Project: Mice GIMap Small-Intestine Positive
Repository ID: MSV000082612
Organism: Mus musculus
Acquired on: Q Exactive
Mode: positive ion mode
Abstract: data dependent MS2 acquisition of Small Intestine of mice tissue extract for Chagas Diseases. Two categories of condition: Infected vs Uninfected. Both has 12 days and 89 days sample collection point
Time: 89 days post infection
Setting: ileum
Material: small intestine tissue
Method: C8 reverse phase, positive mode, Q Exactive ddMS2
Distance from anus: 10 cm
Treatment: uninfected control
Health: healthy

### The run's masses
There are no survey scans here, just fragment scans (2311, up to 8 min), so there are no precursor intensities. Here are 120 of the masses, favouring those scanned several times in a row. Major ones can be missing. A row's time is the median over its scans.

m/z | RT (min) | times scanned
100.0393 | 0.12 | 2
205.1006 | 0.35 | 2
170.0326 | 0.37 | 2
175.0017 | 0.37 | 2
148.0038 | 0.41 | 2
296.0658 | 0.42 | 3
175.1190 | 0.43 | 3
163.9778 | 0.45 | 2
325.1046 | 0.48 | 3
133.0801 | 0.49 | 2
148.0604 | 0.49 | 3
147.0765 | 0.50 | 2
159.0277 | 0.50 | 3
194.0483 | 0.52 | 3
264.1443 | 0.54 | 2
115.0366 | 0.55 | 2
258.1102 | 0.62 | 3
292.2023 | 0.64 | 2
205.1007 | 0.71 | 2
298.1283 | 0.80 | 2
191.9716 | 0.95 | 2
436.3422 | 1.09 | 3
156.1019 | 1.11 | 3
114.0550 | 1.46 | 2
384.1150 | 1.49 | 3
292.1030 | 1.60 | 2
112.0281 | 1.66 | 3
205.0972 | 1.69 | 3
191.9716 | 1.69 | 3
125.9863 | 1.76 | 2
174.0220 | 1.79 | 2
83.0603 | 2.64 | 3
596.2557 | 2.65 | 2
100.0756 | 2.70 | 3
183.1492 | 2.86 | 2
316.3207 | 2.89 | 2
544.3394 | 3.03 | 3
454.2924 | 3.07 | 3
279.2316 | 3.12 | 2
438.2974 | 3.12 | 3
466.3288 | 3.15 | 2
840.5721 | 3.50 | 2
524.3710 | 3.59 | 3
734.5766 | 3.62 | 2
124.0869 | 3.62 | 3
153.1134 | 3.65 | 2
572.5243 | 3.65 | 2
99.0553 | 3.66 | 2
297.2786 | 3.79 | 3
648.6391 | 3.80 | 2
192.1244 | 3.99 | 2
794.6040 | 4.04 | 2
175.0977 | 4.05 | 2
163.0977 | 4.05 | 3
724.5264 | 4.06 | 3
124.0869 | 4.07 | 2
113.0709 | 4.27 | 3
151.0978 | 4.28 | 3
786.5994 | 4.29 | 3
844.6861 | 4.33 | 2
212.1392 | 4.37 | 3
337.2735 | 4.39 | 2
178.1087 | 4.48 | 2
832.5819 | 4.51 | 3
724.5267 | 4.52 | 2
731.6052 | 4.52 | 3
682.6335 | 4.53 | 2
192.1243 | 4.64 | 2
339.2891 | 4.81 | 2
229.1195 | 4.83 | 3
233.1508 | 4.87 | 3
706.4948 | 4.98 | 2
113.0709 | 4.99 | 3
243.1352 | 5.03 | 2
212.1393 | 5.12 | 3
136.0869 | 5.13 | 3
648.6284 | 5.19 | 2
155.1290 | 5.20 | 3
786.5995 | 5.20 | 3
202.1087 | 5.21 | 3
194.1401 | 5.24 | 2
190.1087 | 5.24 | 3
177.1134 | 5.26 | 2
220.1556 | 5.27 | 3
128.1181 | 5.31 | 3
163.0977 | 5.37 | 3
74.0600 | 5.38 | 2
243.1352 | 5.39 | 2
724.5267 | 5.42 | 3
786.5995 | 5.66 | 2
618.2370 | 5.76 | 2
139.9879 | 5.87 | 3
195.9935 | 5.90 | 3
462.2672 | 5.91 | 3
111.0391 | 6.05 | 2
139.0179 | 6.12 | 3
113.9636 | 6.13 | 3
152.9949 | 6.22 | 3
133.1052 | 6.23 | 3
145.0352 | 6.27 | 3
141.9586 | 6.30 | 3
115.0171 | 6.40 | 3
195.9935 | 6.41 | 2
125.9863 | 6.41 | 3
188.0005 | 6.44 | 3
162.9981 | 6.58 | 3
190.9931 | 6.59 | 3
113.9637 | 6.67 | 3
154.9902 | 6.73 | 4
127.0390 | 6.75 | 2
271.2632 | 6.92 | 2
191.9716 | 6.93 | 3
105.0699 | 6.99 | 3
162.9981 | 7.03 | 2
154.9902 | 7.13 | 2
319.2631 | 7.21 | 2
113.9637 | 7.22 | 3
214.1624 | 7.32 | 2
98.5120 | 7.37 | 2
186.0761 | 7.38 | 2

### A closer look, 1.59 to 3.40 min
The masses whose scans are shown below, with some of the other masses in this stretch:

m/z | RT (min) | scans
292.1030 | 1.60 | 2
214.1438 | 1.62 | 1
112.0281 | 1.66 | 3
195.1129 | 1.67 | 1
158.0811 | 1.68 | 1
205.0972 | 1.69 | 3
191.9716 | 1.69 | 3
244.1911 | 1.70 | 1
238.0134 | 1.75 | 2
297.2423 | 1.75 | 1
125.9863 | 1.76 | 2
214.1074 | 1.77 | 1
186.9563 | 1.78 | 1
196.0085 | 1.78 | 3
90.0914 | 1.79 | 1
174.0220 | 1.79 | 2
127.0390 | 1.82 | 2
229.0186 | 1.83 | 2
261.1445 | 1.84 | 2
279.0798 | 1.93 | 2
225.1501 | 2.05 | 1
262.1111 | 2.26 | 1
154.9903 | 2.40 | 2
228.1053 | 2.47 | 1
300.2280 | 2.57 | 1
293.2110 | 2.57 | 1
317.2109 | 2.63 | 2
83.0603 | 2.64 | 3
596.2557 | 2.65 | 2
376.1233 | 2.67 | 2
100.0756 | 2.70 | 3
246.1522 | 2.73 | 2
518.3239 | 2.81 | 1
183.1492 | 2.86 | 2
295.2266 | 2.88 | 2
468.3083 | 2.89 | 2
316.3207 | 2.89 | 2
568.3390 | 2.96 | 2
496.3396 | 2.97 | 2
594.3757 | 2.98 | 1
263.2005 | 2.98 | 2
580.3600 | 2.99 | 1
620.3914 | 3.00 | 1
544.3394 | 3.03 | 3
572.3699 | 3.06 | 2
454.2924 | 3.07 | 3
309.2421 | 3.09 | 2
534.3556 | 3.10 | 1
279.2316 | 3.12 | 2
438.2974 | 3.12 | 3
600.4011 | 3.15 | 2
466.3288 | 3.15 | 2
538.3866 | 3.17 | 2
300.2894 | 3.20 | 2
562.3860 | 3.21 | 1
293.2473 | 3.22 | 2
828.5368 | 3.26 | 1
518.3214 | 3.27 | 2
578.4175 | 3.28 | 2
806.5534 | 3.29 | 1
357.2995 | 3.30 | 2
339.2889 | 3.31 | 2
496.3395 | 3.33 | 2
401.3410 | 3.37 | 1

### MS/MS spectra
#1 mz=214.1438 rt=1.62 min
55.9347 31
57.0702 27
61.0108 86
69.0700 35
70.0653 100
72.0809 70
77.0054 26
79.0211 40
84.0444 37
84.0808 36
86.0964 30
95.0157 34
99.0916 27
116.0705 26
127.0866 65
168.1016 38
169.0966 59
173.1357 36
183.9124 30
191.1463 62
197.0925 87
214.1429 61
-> Ion formula probably C11H20NO3+. This ion alone may not settle the call.

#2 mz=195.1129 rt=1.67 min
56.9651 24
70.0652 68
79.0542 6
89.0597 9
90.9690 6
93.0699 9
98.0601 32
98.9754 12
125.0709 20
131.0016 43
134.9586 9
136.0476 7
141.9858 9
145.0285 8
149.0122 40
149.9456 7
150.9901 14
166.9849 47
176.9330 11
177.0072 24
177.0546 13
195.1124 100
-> The ion is C10H15N2O2+. A better scan would help confirm this.

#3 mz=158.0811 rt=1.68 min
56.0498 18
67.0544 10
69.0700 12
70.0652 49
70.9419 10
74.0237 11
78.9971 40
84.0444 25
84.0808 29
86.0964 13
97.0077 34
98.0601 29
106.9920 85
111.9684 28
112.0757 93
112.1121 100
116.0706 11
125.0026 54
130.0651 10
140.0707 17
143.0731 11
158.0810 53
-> The ion is C7H12NO3+.

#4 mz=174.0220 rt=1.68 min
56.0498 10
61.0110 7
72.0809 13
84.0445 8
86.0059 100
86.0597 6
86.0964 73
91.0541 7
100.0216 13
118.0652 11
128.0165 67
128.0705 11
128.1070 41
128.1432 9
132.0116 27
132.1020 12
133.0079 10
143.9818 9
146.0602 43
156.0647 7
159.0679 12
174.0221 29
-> Ion formula probably C6H8NO3S+.

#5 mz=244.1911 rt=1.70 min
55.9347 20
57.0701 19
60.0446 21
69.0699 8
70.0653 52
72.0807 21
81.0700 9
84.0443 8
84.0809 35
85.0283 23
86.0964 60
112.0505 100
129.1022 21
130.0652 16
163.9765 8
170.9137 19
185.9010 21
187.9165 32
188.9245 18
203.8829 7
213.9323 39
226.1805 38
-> The ion is C13H26NO3+.

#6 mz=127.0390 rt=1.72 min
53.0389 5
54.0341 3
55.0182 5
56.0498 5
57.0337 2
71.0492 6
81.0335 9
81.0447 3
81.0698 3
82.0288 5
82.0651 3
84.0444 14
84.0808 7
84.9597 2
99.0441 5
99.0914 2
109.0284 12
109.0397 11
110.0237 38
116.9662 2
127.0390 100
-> Mass differences fit H2O to 109.0284, CO to 99.0441, CH2O2 to 81.0335, C2H2O3 to 53.0389. Fragments with one fitting formula: 109.0284 C6H5O2+, 99.0441 C5H7O2+, 82.0288 C4H4NO+, 81.0447 C4H5N2+, 81.0335 C5H5O+, 71.0492 C4H7O+, 55.0182 C3H3O+, 54.0341 C3H4N+, 53.0389 C4H5+. Formula: undetermined. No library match.

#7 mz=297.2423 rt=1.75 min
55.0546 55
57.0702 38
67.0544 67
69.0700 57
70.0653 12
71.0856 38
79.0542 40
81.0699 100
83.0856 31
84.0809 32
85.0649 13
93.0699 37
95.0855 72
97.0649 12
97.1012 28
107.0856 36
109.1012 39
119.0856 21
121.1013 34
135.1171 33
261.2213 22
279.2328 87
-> Mass differences fit H2O to 279.2328, 2 H2O to 261.2213. Fragments with one fitting formula: 135.1171 C10H15+, 121.1013 C9H13+, 109.1012 C8H13+, 107.0856 C8H11+, 97.1012 C7H13+, 97.0649 C6H9O+, 95.0855 C7H11+, 93.0699 C7H9+, 85.0649 C5H9O+, 84.0809 C5H10N+, 83.0856 C6H11+, 81.0699 C6H9+, 79.0542 C6H7+, 71.0856 C5H11+, 70.0653 C4H8N+, 69.0700 C5H9+, 67.0544 C5H7+, 57.0702 C4H9+, 55.0546 C4H7+. Often a marker: 84.0809 (lysine or pipecolate immonium); isomers are possible. Formula: undetermined. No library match.

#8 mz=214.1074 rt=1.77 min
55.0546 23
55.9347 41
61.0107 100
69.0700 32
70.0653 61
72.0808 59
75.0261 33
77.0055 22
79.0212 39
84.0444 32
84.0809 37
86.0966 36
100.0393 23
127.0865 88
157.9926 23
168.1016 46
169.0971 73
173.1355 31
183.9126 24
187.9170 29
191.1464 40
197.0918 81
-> Ion formula probably C10H16NO4+. This ion alone may not settle the call. Much of the strong signal is not assigned to this ion.

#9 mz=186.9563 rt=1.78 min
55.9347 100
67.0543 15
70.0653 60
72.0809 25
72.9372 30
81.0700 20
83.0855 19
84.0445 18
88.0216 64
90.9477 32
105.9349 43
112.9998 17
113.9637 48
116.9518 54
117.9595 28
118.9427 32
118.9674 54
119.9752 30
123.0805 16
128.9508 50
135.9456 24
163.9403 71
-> Reads as inorganic or metal-containing ion. A better scan would help confirm this.

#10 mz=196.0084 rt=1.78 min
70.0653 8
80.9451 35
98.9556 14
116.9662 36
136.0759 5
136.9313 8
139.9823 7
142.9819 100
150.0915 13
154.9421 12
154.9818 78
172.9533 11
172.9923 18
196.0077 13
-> Reads as inorganic or metal-containing ion.

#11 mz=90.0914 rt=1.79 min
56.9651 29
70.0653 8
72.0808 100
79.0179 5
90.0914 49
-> [M+H]+ of C4H11NO; a weak lead is Dimethylethanolamine, CN(C)CCO or something close to it. Likely class: Organonitrogen compounds.
Structure candidates for C4H11NO [M+H]+, most likely first: Dimethylethanolamine, CN(C)CCO 49%; other 51%
Assigned peaks: 72.0808 C4H10N+ loss of H2O; 90.0914 C4H12NO+ precursor

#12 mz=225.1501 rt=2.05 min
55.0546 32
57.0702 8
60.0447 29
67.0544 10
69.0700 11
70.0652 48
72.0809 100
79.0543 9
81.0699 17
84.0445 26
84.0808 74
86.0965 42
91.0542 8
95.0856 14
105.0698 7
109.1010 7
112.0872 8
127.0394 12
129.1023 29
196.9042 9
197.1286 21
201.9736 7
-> Fragments with one fitting formula: 127.0394 C6H7O3+, 109.1010 C8H13+, 105.0698 C8H9+, 95.0856 C7H11+, 91.0542 C7H7+, 81.0699 C6H9+, 79.0543 C6H7+, 69.0700 C5H9+, 67.0544 C5H7+, 57.0702 C4H9+, 55.0546 C4H7+. Formula: undetermined. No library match.

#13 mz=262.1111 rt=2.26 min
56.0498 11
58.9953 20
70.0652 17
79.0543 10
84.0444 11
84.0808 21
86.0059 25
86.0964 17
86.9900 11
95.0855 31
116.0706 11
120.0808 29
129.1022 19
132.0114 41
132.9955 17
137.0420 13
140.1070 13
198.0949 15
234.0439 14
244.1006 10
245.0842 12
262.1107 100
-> Likely formula C11H19NO4S ([M+H]+, ion C11H20NO4S+). Likely class: Carboxylic acids and derivatives.
Structure candidates for C11H19NO4S [M+H]+, most likely first: O=C(O)CCCCCCC1NC(C(=O)O)CS1 (in silico) 18%; other 82%
Assigned peaks: 56.0498 C3H6N+; 58.9953 C2H3S+; 70.0652 C4H8N+; 79.0543 C6H7+; 84.0444 C4H6NO+; 84.0808 C5H10N+; 86.0059 C3H4NS+; 86.0964 C5H12N+; 86.9900 C3H3OS+; 95.0855 C7H11+; 116.0706 C5H10NO2+; 120.0808 C8H10N+; 132.0114 C4H6NO2S+; 132.9955 C4H5O3S+; 137.0420 C8H9S+; 140.1070 C8H14NO+; 198.0949 C10H16NOS+ loss of CH2O2 + H2O; 244.1006 C11H18NO3S+ loss of H2O; 245.0842 C11H17O4S+ loss of NH3; 262.1107 C11H20NO4S+ precursor

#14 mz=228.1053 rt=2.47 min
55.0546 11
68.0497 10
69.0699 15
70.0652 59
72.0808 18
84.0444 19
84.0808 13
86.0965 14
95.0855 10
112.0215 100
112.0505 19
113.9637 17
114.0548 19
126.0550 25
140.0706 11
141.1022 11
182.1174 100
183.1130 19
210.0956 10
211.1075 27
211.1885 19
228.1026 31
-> Likely formula C11H17NO2S ([M+H]+, ion C11H18NO2S+).
Assigned peaks: 55.0546 C4H7+; 68.0497 C4H6N+; 69.0699 C5H9+; 70.0652 C4H8N+; 72.0808 C4H10N+; 84.0444 C4H6NO+; 84.0808 C5H10N+; 86.0965 C5H12N+; 95.0855 C7H11+; 112.0215 C5H6NS+; 113.9637 C3NO2S+; 114.0548 C5H8NO2+; 126.0550 C6H8NO2+; 140.0706 C7H10NO2+ loss of C4H8S; 182.1174 C10H16NO2+ loss of CH2S; 210.0956 C11H16NOS+ loss of H2O; 228.1026 C11H18NO2S+ precursor

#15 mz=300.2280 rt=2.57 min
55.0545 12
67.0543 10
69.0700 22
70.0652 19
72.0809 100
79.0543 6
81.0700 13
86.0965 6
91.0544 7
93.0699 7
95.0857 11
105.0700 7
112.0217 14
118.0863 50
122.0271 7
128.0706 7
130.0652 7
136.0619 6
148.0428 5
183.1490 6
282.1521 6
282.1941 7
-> Ion formula probably C15H30N3O3+. This ion alone may not settle the call.
Assigned peaks: 55.0545 C4H7+; 67.0543 C5H7+; 69.0700 C5H9+; 70.0652 C4H8N+; 72.0809 C4H10N+; 79.0543 C6H7+; 81.0700 C6H9+; 86.0965 C5H12N+; 91.0544 C7H7+; 93.0699 C7H9+; 95.0857 C7H11+; 105.0700 C8H9+; 118.0863 C5H12NO2+; 128.0706 C6H10NO2+; 130.0652 C9H8N+; 183.1490 C10H19N2O+

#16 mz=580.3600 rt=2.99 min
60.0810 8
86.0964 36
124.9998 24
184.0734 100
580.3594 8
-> Likely formula C28H54NO9P ([M+H]+, ion C28H55NO9P+).
Assigned peaks: 60.0810 C3H10N+; 86.0964 C5H12N+; 124.9998 C2H6O4P+; 184.0734 C5H15NO4P+; 580.3594 C28H55NO9P+ precursor

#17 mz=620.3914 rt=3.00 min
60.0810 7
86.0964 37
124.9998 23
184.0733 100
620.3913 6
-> The ion is C31H59NO9P+. Likely class: Glycerophospholipids.
Assigned peaks: 60.0810 C3H10N+; 86.0964 C5H12N+; 124.9998 C2H6O4P+; 184.0733 C5H15NO4P+; 620.3913 C31H59NO9P+ precursor

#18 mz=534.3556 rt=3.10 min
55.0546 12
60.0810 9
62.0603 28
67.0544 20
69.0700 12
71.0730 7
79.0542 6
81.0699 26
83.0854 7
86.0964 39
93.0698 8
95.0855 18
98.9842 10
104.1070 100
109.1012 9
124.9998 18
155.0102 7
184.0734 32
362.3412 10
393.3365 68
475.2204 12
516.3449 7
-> The ion is C27H53NO7P+. Likely class: Glycerophospholipids.
Assigned peaks: 55.0546 C4H7+; 60.0810 C3H10N+; 62.0603 C2H8NO+; 67.0544 C5H7+; 69.0700 C5H9+; 79.0542 C6H7+; 81.0699 C6H9+; 83.0854 C6H11+; 86.0964 C5H12N+; 93.0698 C7H9+; 95.0855 C7H11+; 98.9842 H4O4P+; 104.1070 C5H14NO+; 109.1012 C8H13+; 124.9998 C2H6O4P+; 155.0102 C3H8O5P+; 184.0734 C5H15NO4P+; 362.3412 C24H44NO+; 393.3365 C25H45O3+; 516.3449 C27H51NO6P+ loss of H2O

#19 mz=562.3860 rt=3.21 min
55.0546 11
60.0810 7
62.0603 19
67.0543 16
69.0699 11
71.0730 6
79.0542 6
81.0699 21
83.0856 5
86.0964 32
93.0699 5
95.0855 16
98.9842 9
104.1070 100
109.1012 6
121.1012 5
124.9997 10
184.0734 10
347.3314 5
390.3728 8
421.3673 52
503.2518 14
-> The ion is C29H57NO7P+. Likely class: Glycerophospholipids.
Assigned peaks: 55.0546 C4H7+; 60.0810 C3H10N+; 62.0603 C2H8NO+; 67.0543 C5H7+; 69.0699 C5H9+; 79.0542 C6H7+; 81.0699 C6H9+; 83.0856 C6H11+; 86.0964 C5H12N+; 93.0699 C7H9+; 95.0855 C7H11+; 98.9842 H4O4P+; 104.1070 C5H14NO+; 109.1012 C8H13+; 121.1012 C9H13+; 124.9997 C2H6O4P+; 184.0734 C5H15NO4P+; 347.3314 C24H43O+; 390.3728 C26H48NO+; 421.3673 C27H49O3+

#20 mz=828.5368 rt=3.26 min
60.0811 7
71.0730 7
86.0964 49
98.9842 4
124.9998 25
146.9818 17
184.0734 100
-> The ion is C42H80NNaO11P+. Likely class: Glycerophospholipids. This ion alone may not settle the call.
Assigned peaks: 60.0811 C3H10N+; 86.0964 C5H12N+; 146.9818 C2H5NaO4P+

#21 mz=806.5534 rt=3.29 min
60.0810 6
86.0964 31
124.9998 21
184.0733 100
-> The ion is C42H81NO11P+. Likely class: Glycerophospholipids.
Assigned peaks: 60.0810 C3H10N+; 86.0964 C5H12N+; 124.9998 C2H6O4P+; 184.0733 C5H15NO4P+

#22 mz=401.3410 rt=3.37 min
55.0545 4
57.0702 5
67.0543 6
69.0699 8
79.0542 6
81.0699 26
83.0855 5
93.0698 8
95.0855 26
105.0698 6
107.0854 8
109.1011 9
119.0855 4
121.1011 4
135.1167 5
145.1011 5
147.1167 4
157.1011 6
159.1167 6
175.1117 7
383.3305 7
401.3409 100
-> Level 2: 7-Oxocholesterol | C27H44O2 | [M+H]+ | CC(C)CCCC(C)C1CCC2C3C(=O)C=C4CC(O)CCC4(C)C3CCC12C.
Assigned peaks: 55.0545 C4H7+; 57.0702 C4H9+; 67.0543 C5H7+; 69.0699 C5H9+; 79.0542 C6H7+; 81.0699 C6H9+; 83.0855 C6H11+; 93.0698 C7H9+; 95.0855 C7H11+; 105.0698 C8H9+; 107.0854 C8H11+; 109.1011 C8H13+; 119.0855 C9H11+; 121.1011 C9H13+; 135.1167 C10H15+; 145.1011 C11H13+; 147.1167 C11H15+; 157.1011 C12H13+; 159.1167 C12H15+; 175.1117 C12H15O+; 383.3305 C27H43O+ loss of H2O; 401.3409 C27H45O2+ precursor

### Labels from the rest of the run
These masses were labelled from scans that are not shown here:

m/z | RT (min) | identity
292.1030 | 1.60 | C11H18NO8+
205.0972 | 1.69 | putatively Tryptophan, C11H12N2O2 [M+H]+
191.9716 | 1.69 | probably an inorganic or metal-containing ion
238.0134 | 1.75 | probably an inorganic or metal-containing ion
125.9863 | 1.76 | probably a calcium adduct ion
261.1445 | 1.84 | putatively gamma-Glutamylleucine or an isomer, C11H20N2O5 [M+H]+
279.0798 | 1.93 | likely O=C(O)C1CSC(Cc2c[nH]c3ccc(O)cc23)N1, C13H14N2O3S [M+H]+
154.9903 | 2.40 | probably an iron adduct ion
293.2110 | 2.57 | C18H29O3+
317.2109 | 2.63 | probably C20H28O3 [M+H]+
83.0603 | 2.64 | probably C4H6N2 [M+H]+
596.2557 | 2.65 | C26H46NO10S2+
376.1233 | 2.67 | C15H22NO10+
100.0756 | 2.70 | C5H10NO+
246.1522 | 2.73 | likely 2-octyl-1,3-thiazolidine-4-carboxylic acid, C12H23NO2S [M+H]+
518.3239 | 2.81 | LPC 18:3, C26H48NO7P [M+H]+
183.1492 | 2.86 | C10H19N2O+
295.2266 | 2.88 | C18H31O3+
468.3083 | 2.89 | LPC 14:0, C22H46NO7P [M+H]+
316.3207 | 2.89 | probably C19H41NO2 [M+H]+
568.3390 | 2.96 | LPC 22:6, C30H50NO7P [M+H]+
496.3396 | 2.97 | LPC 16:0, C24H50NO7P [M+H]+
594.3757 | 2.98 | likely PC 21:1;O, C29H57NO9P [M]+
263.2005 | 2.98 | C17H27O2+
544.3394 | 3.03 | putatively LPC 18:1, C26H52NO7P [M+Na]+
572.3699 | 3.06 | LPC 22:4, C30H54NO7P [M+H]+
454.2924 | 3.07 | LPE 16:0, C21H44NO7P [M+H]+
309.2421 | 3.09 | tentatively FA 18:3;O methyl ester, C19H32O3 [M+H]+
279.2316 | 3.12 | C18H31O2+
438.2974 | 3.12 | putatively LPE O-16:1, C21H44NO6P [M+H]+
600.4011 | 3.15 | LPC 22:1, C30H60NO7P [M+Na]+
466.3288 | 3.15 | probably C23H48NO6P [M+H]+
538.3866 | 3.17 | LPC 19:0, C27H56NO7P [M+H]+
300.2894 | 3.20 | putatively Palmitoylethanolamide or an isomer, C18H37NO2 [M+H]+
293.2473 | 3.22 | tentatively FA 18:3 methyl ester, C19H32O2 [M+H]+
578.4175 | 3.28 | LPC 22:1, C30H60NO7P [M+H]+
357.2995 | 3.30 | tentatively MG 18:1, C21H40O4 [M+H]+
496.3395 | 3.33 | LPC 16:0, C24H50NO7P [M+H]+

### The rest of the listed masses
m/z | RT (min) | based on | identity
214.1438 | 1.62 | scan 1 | tentatively C11H20NO3+
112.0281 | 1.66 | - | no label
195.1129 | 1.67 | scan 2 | probably C10H15N2O2+
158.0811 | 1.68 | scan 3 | probably C7H12NO3+
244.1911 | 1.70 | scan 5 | probably C13H26NO3+
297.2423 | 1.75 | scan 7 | no label
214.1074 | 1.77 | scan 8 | tentatively C10H16NO4+ (the spectrum may be mixed)
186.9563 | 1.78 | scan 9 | probably an inorganic or metal-containing ion
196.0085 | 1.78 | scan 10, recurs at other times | probably an inorganic or metal-containing ion (perhaps background, or a peak's tail)
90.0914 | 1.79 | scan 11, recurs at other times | tentatively Dimethylethanolamine or an isomer, C4H11NO [M+H]+ (perhaps background, or a peak's tail)
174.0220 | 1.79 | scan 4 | tentatively C6H8NO3S+
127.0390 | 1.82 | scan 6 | no label
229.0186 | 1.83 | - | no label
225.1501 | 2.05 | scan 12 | no label
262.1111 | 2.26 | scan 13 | probably C11H19NO4S [M+H]+
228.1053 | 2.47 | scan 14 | probably C11H17NO2S [M+H]+
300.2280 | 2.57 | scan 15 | tentatively C15H30N3O3+
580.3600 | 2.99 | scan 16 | probably C28H54NO9P [M+H]+
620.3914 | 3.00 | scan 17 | C31H59NO9P+
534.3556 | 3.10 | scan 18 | C27H53NO7P+
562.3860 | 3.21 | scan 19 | C29H57NO7P+
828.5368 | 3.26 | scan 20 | probably C42H80NNaO11P+
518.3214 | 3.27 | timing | probably [M+Na]+ of the molecule that gives 496.3395 (LPC 16:0)
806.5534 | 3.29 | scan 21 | C42H81NO11P+
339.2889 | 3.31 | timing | probably [M+H-H2O]+ of the molecule that gives 357.2995 (tentatively MG 18:1)
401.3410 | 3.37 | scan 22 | putatively 7-Oxocholesterol, C27H44O2 [M+H]+

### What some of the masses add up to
- At 3.30 min, 2 masses probably come from one molecule, tentatively MG 18:1 (C21H40O4): 357.2995 [M+H]+ and 339.2889 [M+H-H2O]+.
- At 3.33 min, 2 masses probably come from one molecule, LPC 16:0 (C24H50NO7P): 496.3395 [M+H]+ and 518.3214 [M+Na]+.